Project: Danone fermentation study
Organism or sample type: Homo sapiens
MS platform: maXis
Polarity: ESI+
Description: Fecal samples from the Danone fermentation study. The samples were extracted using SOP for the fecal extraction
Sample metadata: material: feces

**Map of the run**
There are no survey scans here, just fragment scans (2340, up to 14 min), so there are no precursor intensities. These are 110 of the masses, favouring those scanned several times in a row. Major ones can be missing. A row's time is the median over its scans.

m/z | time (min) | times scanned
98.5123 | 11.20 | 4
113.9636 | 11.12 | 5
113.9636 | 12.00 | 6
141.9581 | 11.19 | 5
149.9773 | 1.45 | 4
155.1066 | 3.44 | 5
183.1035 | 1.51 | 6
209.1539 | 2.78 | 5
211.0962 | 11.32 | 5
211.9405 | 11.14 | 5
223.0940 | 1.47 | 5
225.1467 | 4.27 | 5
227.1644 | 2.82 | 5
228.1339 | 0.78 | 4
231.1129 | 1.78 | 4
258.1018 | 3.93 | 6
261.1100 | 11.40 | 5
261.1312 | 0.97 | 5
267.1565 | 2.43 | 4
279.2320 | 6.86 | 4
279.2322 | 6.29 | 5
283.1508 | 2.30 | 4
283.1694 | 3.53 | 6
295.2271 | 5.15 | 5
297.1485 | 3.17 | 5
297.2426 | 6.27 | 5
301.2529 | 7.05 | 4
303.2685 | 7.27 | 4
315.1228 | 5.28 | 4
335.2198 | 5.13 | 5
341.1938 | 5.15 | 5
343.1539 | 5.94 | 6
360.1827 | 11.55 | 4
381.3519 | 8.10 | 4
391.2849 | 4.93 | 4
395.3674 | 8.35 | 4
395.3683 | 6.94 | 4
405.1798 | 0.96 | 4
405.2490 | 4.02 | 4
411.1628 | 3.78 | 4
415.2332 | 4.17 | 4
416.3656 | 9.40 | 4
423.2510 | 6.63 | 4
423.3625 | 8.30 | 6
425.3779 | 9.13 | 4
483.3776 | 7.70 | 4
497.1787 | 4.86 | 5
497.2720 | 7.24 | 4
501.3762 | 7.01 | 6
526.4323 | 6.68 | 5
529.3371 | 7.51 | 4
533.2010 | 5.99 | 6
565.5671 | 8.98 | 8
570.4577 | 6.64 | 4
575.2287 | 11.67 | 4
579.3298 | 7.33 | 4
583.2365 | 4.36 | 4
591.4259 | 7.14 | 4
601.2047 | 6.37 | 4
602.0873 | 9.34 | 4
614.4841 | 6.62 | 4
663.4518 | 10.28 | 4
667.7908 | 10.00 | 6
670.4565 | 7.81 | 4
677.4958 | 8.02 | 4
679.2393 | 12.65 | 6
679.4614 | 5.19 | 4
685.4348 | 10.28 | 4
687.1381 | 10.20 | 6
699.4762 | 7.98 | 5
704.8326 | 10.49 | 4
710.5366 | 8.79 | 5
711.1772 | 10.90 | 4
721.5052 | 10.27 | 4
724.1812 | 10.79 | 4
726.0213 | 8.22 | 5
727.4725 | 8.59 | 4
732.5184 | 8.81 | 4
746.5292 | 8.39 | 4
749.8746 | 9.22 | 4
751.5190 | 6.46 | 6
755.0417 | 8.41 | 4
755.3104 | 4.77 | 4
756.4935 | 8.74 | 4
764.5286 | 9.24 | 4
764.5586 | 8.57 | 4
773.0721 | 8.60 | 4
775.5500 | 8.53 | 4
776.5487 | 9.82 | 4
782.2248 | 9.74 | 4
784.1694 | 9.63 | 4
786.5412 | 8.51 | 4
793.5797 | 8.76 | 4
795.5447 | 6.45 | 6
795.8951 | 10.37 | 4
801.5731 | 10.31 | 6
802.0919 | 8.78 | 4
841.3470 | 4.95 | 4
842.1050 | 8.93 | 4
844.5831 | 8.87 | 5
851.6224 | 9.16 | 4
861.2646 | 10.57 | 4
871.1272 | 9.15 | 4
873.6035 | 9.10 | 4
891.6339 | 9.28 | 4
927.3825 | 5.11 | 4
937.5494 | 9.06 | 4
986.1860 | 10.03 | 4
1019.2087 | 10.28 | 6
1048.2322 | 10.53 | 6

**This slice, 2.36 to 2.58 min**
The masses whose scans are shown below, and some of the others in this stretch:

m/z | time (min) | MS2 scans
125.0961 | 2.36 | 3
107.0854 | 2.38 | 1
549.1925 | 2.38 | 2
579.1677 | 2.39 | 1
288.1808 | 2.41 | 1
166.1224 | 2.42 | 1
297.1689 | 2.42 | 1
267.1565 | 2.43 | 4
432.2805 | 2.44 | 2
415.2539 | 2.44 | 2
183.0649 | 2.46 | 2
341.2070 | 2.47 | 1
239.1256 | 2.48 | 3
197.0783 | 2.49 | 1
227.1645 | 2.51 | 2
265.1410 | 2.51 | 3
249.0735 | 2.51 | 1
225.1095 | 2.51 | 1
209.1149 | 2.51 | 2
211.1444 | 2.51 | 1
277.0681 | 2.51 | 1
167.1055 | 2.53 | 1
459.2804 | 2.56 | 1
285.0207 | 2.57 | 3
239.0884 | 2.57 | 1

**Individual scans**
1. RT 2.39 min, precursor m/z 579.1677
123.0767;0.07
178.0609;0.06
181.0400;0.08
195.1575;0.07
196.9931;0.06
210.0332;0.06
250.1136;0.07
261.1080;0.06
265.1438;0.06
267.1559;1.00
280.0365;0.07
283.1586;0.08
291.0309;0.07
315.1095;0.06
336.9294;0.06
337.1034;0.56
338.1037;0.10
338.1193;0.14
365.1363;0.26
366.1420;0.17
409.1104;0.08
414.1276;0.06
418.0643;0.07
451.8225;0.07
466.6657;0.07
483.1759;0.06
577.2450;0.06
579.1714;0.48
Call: Best ion formula, uncertain: C27H31O14+. A better scan would help confirm this. Some main peaks are unassigned, so the spectrum may be mixed.

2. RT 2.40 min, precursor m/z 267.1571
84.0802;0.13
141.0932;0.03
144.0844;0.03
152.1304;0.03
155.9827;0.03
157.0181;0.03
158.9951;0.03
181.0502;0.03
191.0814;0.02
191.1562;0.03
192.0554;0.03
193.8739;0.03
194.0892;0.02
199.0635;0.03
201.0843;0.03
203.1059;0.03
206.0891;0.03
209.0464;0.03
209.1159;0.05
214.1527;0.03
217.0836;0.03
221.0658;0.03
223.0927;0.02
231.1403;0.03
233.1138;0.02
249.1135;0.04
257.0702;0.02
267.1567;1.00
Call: Fragments with one fitting formula: 84.0802 C5H10N+.

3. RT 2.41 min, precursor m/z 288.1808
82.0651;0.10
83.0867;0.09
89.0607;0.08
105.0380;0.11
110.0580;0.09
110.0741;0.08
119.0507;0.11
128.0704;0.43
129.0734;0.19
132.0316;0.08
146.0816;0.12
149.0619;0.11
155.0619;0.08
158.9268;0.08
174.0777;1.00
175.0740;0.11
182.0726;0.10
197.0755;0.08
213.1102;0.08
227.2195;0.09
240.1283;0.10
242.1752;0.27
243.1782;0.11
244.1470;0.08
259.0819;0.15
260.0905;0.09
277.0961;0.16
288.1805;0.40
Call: Best ion formula, uncertain: C14H26NO5+. A better scan would help confirm this.

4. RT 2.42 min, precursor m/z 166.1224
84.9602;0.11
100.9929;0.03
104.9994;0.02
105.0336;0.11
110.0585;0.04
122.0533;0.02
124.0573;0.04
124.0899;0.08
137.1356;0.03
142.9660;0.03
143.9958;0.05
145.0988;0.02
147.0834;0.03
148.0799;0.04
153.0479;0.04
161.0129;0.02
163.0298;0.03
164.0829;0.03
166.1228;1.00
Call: Best ion formula, uncertain: C10H16NO+. A better scan would help confirm this.

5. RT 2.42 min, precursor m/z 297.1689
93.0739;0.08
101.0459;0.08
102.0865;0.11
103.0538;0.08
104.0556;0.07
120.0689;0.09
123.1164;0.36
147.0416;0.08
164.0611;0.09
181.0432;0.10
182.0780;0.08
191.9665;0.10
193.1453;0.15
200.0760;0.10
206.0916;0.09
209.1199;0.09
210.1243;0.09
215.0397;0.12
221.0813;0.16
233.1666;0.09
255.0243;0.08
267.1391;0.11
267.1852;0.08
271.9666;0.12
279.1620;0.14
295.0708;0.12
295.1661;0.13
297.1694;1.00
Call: Best ion formula, uncertain: C16H25O5+.

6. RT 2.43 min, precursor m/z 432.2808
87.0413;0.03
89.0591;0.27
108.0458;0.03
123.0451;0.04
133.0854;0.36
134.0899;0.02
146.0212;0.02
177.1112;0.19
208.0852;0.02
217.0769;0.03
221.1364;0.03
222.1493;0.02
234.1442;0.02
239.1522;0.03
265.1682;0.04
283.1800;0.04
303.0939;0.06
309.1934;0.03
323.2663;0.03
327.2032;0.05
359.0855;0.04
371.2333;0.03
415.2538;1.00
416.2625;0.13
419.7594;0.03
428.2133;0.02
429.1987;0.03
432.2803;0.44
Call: Likely Nonaethylene glycol, OCCOCCOCCOCCOCCOCCOCCOCCOCCO (C18H38O10, [M+NH4]+). Likely class: Organooxygen compounds.
Peak formulas, by exact mass:
89.0591: C4H9O2+
133.0854: C6H13O3+
177.1112: C8H17O4+
415.2538: C18H39O10+ (NH3 lost)
432.2803: C18H42NO10+ precursor
Ranked candidates for C18H38O10 [M+NH4]+:
Nonaethylene glycol, OCCOCCOCCOCCOCCOCCOCCOCCOCCO 0.84
other 0.16

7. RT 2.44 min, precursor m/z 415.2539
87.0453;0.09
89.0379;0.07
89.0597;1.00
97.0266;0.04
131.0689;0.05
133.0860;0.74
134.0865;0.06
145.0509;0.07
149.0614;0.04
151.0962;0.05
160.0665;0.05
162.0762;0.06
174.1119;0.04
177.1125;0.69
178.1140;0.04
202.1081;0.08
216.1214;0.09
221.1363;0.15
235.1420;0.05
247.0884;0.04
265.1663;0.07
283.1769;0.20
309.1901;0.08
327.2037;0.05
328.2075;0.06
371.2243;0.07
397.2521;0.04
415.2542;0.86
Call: Appears at about the same time as scan 6, and the two masses fit one molecule, C18H38O10, as [M+NH4]+ there and [M+H]+ here. Likely Nonaethylene glycol, OCCOCCOCCOCCOCCOCCOCCOCCOCCO (C18H38O10, [M+H]+). Likely class: Organooxygen compounds. A better scan would help confirm this.
Peak formulas, by exact mass:
89.0379: C7H5+
89.0597: C4H9O2+
133.0860: C6H13O3+
151.0962: C6H15O4+
177.1125: C8H17O4+
309.1901: C14H29O7+
415.2542: C18H39O10+ precursor
Ranked candidates for C18H38O10 [M+H]+:
Nonaethylene glycol, OCCOCCOCCOCCOCCOCCOCCOCCOCCO 0.90
other 0.10

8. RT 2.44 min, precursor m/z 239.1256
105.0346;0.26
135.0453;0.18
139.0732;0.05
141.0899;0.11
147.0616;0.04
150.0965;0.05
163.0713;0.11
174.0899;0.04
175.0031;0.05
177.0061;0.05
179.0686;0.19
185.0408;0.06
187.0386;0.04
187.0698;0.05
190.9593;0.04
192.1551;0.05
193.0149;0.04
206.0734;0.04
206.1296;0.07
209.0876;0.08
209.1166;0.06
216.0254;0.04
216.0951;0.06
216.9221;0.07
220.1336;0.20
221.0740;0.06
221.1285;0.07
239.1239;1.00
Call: Best ion formula, uncertain: C11H20NaO4+. A better scan would help confirm this.

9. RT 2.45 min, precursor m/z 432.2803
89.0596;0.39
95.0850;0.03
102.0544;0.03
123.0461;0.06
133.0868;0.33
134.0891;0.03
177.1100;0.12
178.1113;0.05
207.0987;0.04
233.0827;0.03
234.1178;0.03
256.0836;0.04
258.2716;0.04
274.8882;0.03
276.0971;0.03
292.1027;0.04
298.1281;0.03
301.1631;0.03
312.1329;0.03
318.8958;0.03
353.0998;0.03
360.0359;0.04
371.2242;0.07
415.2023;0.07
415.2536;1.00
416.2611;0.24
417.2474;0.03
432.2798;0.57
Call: Best ion formula, uncertain: C18H42NO10+. Another ion of the same compound would help confirm this.
Peak formulas, by exact mass:
89.0596: C4H9O2+
133.0868: C6H13O3+
415.2536: C18H39O10+ (NH3 lost)
432.2798: C18H42NO10+ precursor

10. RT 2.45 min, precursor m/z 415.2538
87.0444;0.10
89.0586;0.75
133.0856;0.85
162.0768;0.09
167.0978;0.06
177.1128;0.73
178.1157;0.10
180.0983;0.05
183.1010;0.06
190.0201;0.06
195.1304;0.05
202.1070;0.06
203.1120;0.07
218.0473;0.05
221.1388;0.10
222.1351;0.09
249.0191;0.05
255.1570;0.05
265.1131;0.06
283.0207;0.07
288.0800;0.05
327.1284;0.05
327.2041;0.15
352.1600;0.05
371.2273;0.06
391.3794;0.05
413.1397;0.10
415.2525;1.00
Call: Comes out with scan 6, and together they fit one molecule, C18H38O10, as [M+NH4]+ there and [M+H]+ here. Likely Nonaethylene glycol, OCCOCCOCCOCCOCCOCCOCCOCCOCCO (C18H38O10, [M+H]+).
Peak formulas, by exact mass:
87.0444: C4H7O2+
133.0856: C6H13O3+
177.1128: C8H17O4+
183.1010: C10H15O3+
221.1388: C10H21O5+
371.2273: C16H35O9+ (C2H4O lost)
415.2525: C18H39O10+ precursor
Ranked candidates for C18H38O10 [M+H]+:
Nonaethylene glycol, OCCOCCOCCOCCOCCOCCOCCOCCOCCO 0.82
OCCOCCOCCOCC(COCCO)COCCOCCOCCO 0.06
other 0.12

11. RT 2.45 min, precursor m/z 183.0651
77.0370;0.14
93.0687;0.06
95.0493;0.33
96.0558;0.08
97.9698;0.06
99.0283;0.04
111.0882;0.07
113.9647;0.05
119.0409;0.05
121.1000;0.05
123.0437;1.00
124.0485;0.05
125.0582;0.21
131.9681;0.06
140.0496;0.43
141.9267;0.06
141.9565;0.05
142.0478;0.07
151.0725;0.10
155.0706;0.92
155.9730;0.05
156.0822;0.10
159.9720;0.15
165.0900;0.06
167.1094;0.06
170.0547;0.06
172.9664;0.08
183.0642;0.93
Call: [M+H]+ of C9H10O4; best candidate, uncertain: Syringaldehyde, COc1cc(C=O)cc(OC)c1O. A better scan would help confirm this.
Peak formulas, by exact mass:
95.0493: C6H7O+ (C3H4O3 lost)
123.0437: C7H7O2+ (C2H4O2 lost)
155.0706: C8H11O3+ (CO lost)
183.0642: C9H11O4+ precursor
Ranked candidates for C9H10O4 [M+H]+:
Syringaldehyde, COc1cc(C=O)cc(OC)c1O 0.66
other 0.34

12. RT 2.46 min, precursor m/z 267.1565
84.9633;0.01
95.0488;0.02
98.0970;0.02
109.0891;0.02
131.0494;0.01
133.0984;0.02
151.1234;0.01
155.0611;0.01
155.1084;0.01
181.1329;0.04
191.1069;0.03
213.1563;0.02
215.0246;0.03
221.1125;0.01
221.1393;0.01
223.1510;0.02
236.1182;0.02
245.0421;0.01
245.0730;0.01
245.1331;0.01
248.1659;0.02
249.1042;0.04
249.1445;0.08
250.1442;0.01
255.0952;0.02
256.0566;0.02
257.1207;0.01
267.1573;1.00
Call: Fragments with one fitting formula: 151.1234 C9H15N2+, 98.0970 C6H12N+.

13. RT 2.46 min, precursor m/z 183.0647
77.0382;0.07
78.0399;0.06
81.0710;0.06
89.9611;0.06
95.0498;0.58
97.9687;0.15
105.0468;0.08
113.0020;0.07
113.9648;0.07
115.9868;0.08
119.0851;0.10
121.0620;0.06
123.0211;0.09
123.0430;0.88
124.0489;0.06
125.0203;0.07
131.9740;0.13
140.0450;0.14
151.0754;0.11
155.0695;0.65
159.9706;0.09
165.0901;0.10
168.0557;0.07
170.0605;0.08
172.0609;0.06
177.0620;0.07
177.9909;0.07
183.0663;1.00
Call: Likely Syringaldehyde, COc1cc(C=O)cc(OC)c1O (C9H10O4, [M+H]+). Likely class: Phenols.
Peak formulas, by exact mass:
77.0382: C6H5+ phenyl
95.0498: C6H7O+ (C3H4O3 lost)
123.0430: C7H7O2+ (C2H4O2 lost)
155.0695: C8H11O3+ (CO lost)
183.0663: C9H11O4+ precursor
Ranked candidates for C9H10O4 [M+H]+:
Syringaldehyde, COc1cc(C=O)cc(OC)c1O 0.75
other 0.25

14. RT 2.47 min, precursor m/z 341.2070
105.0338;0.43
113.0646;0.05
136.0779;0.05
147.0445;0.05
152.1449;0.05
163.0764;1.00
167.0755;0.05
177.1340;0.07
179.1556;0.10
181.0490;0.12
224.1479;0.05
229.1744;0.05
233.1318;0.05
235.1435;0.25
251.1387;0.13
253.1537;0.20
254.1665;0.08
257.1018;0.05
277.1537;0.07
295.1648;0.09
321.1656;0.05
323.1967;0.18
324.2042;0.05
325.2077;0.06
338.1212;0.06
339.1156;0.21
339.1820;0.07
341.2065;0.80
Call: Best ion formula, uncertain: C17H29N2O5+. A better scan would help confirm this.

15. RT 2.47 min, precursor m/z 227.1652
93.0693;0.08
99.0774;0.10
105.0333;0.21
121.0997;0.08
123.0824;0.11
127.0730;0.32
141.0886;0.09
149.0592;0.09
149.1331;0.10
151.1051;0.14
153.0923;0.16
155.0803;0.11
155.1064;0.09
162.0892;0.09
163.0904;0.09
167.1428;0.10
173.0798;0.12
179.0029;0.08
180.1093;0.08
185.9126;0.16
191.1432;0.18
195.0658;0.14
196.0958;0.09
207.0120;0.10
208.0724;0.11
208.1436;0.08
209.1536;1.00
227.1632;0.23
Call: Best ion formula, uncertain: C13H23O3+.

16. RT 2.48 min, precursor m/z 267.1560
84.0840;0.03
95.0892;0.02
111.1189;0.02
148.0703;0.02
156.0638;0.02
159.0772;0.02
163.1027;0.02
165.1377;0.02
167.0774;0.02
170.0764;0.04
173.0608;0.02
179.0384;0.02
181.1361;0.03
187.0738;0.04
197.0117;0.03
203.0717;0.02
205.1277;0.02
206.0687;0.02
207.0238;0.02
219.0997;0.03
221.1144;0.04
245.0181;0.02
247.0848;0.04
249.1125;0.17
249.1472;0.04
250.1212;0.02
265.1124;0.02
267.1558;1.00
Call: Best ion formula, uncertain: C13H24NaO4+. A better scan would help confirm this.

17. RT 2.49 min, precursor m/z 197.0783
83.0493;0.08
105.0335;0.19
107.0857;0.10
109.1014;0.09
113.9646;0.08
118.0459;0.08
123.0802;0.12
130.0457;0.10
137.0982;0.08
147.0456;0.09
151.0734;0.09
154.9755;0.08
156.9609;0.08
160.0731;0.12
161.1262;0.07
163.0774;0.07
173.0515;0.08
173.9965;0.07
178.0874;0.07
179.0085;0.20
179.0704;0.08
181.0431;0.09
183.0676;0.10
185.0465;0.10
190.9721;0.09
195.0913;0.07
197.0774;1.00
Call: Best ion formula, uncertain: C8H14NaO4+. A better scan would help confirm this.

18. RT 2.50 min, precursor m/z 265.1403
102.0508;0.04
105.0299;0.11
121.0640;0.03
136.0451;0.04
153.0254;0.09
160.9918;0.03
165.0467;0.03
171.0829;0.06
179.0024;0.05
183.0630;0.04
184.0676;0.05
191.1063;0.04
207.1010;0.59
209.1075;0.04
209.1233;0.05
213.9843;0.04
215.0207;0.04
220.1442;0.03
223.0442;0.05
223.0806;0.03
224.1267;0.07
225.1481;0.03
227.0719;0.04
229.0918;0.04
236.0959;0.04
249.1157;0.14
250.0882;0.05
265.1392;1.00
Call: Best ion formula, uncertain: C13H22NaO4+. A better scan would help confirm this.

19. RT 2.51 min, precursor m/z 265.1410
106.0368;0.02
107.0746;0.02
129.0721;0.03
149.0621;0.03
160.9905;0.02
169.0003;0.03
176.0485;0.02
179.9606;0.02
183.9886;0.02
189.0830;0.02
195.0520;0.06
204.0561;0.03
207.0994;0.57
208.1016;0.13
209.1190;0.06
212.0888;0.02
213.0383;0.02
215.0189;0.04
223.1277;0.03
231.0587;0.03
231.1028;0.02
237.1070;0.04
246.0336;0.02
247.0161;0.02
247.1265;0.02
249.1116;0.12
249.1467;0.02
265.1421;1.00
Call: Best ion formula, uncertain: C13H22NaO4+.
Peak formulas, by exact mass:
207.0994: C10H16NaO3+ (C3H6O lost)
265.1421: C13H22NaO4+ precursor

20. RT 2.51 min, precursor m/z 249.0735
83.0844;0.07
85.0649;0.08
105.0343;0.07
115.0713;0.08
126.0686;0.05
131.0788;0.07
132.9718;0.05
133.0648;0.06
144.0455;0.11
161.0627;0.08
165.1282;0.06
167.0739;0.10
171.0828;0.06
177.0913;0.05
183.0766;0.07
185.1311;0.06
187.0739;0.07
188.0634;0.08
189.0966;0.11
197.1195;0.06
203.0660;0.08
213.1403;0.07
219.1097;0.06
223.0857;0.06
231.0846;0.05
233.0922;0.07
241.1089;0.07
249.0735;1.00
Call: Best ion formula, uncertain: C11H14NaO5+. A better scan would help confirm this.

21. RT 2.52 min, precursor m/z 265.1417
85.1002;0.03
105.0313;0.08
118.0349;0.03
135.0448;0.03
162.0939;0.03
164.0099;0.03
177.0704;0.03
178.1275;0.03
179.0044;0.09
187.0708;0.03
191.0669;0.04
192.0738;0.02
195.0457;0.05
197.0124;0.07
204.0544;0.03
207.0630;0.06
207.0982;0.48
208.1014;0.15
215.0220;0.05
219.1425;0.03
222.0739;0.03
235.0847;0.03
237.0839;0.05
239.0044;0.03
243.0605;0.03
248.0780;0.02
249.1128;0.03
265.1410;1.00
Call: Best ion formula, uncertain: C13H22NaO4+. A better scan would help confirm this.
Peak formulas, by exact mass:
85.1002: C6H13+
105.0313: C5H6NaO+
135.0448: C8H7O2+
191.0669: C9H12NaO3+ (C4H10O lost)
207.0630: C9H12NaO4+ (C4H10 lost)
207.0982: C10H16NaO3+ (C3H6O lost)
265.1410: C13H22NaO4+ precursor

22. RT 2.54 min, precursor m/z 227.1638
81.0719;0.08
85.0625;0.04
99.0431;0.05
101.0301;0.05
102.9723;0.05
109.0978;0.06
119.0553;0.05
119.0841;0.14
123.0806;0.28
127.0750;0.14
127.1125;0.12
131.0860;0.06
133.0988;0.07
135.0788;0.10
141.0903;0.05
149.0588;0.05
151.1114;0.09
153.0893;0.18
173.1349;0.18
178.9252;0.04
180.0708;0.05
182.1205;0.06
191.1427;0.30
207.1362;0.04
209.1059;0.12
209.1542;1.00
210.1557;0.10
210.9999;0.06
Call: Likely formula C13H22O3 ([M+H]+, ion C13H23O3+).
Peak formulas, by exact mass:
99.0431: C5H7O2+
123.0806: C8H11O+
127.0750: C7H11O2+
127.1125: C8H15O+
131.0860: C10H11+
141.0903: C8H13O2+ (C5H10O lost)
151.1114: C10H15O+ (C3H8O2 lost)
191.1427: C13H19O+ (2 H2O lost)
209.1542: C13H21O2+ (H2O lost)

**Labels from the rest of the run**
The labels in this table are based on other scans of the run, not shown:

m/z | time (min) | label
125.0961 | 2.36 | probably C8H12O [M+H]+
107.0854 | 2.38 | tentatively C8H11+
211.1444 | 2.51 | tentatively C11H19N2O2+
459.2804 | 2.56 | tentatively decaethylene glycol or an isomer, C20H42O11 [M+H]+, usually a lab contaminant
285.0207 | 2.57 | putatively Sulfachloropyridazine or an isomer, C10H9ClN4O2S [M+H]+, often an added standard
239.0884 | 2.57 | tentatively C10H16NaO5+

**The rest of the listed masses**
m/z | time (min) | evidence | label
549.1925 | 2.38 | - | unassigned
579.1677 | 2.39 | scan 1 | tentatively C27H31O14+ (the spectrum may be mixed)
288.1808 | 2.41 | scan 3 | tentatively C14H26NO5+
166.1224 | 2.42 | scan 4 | tentatively C10H16NO+
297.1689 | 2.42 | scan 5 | tentatively C16H25O5+
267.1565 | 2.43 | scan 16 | tentatively C13H24NaO4+
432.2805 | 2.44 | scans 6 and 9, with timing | probably [M+NH4]+ of the molecule that gives 415.2539 (likely Nonaethylene glycol), usually a lab contaminant
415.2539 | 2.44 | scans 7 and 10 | likely Nonaethylene glycol, C18H38O10 [M+H]+, usually a lab contaminant
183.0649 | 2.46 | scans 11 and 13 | likely Syringaldehyde, C9H10O4 [M+H]+
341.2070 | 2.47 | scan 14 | tentatively C17H29N2O5+
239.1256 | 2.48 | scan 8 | tentatively C11H20NaO4+
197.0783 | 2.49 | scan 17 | tentatively C8H14NaO4+
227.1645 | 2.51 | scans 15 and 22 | probably C13H22O3 [M+H]+
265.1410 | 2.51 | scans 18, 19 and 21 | tentatively C13H22NaO4+
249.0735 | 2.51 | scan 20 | tentatively C11H14NaO5+
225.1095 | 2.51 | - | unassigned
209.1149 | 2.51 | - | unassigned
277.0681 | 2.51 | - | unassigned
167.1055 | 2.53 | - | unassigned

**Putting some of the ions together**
- At 2.44 min, 2 masses probably come from one molecule, likely Nonaethylene glycol (C18H38O10), usually a lab contaminant: 415.2539 [M+H]+ and 432.2805 [M+NH4]+.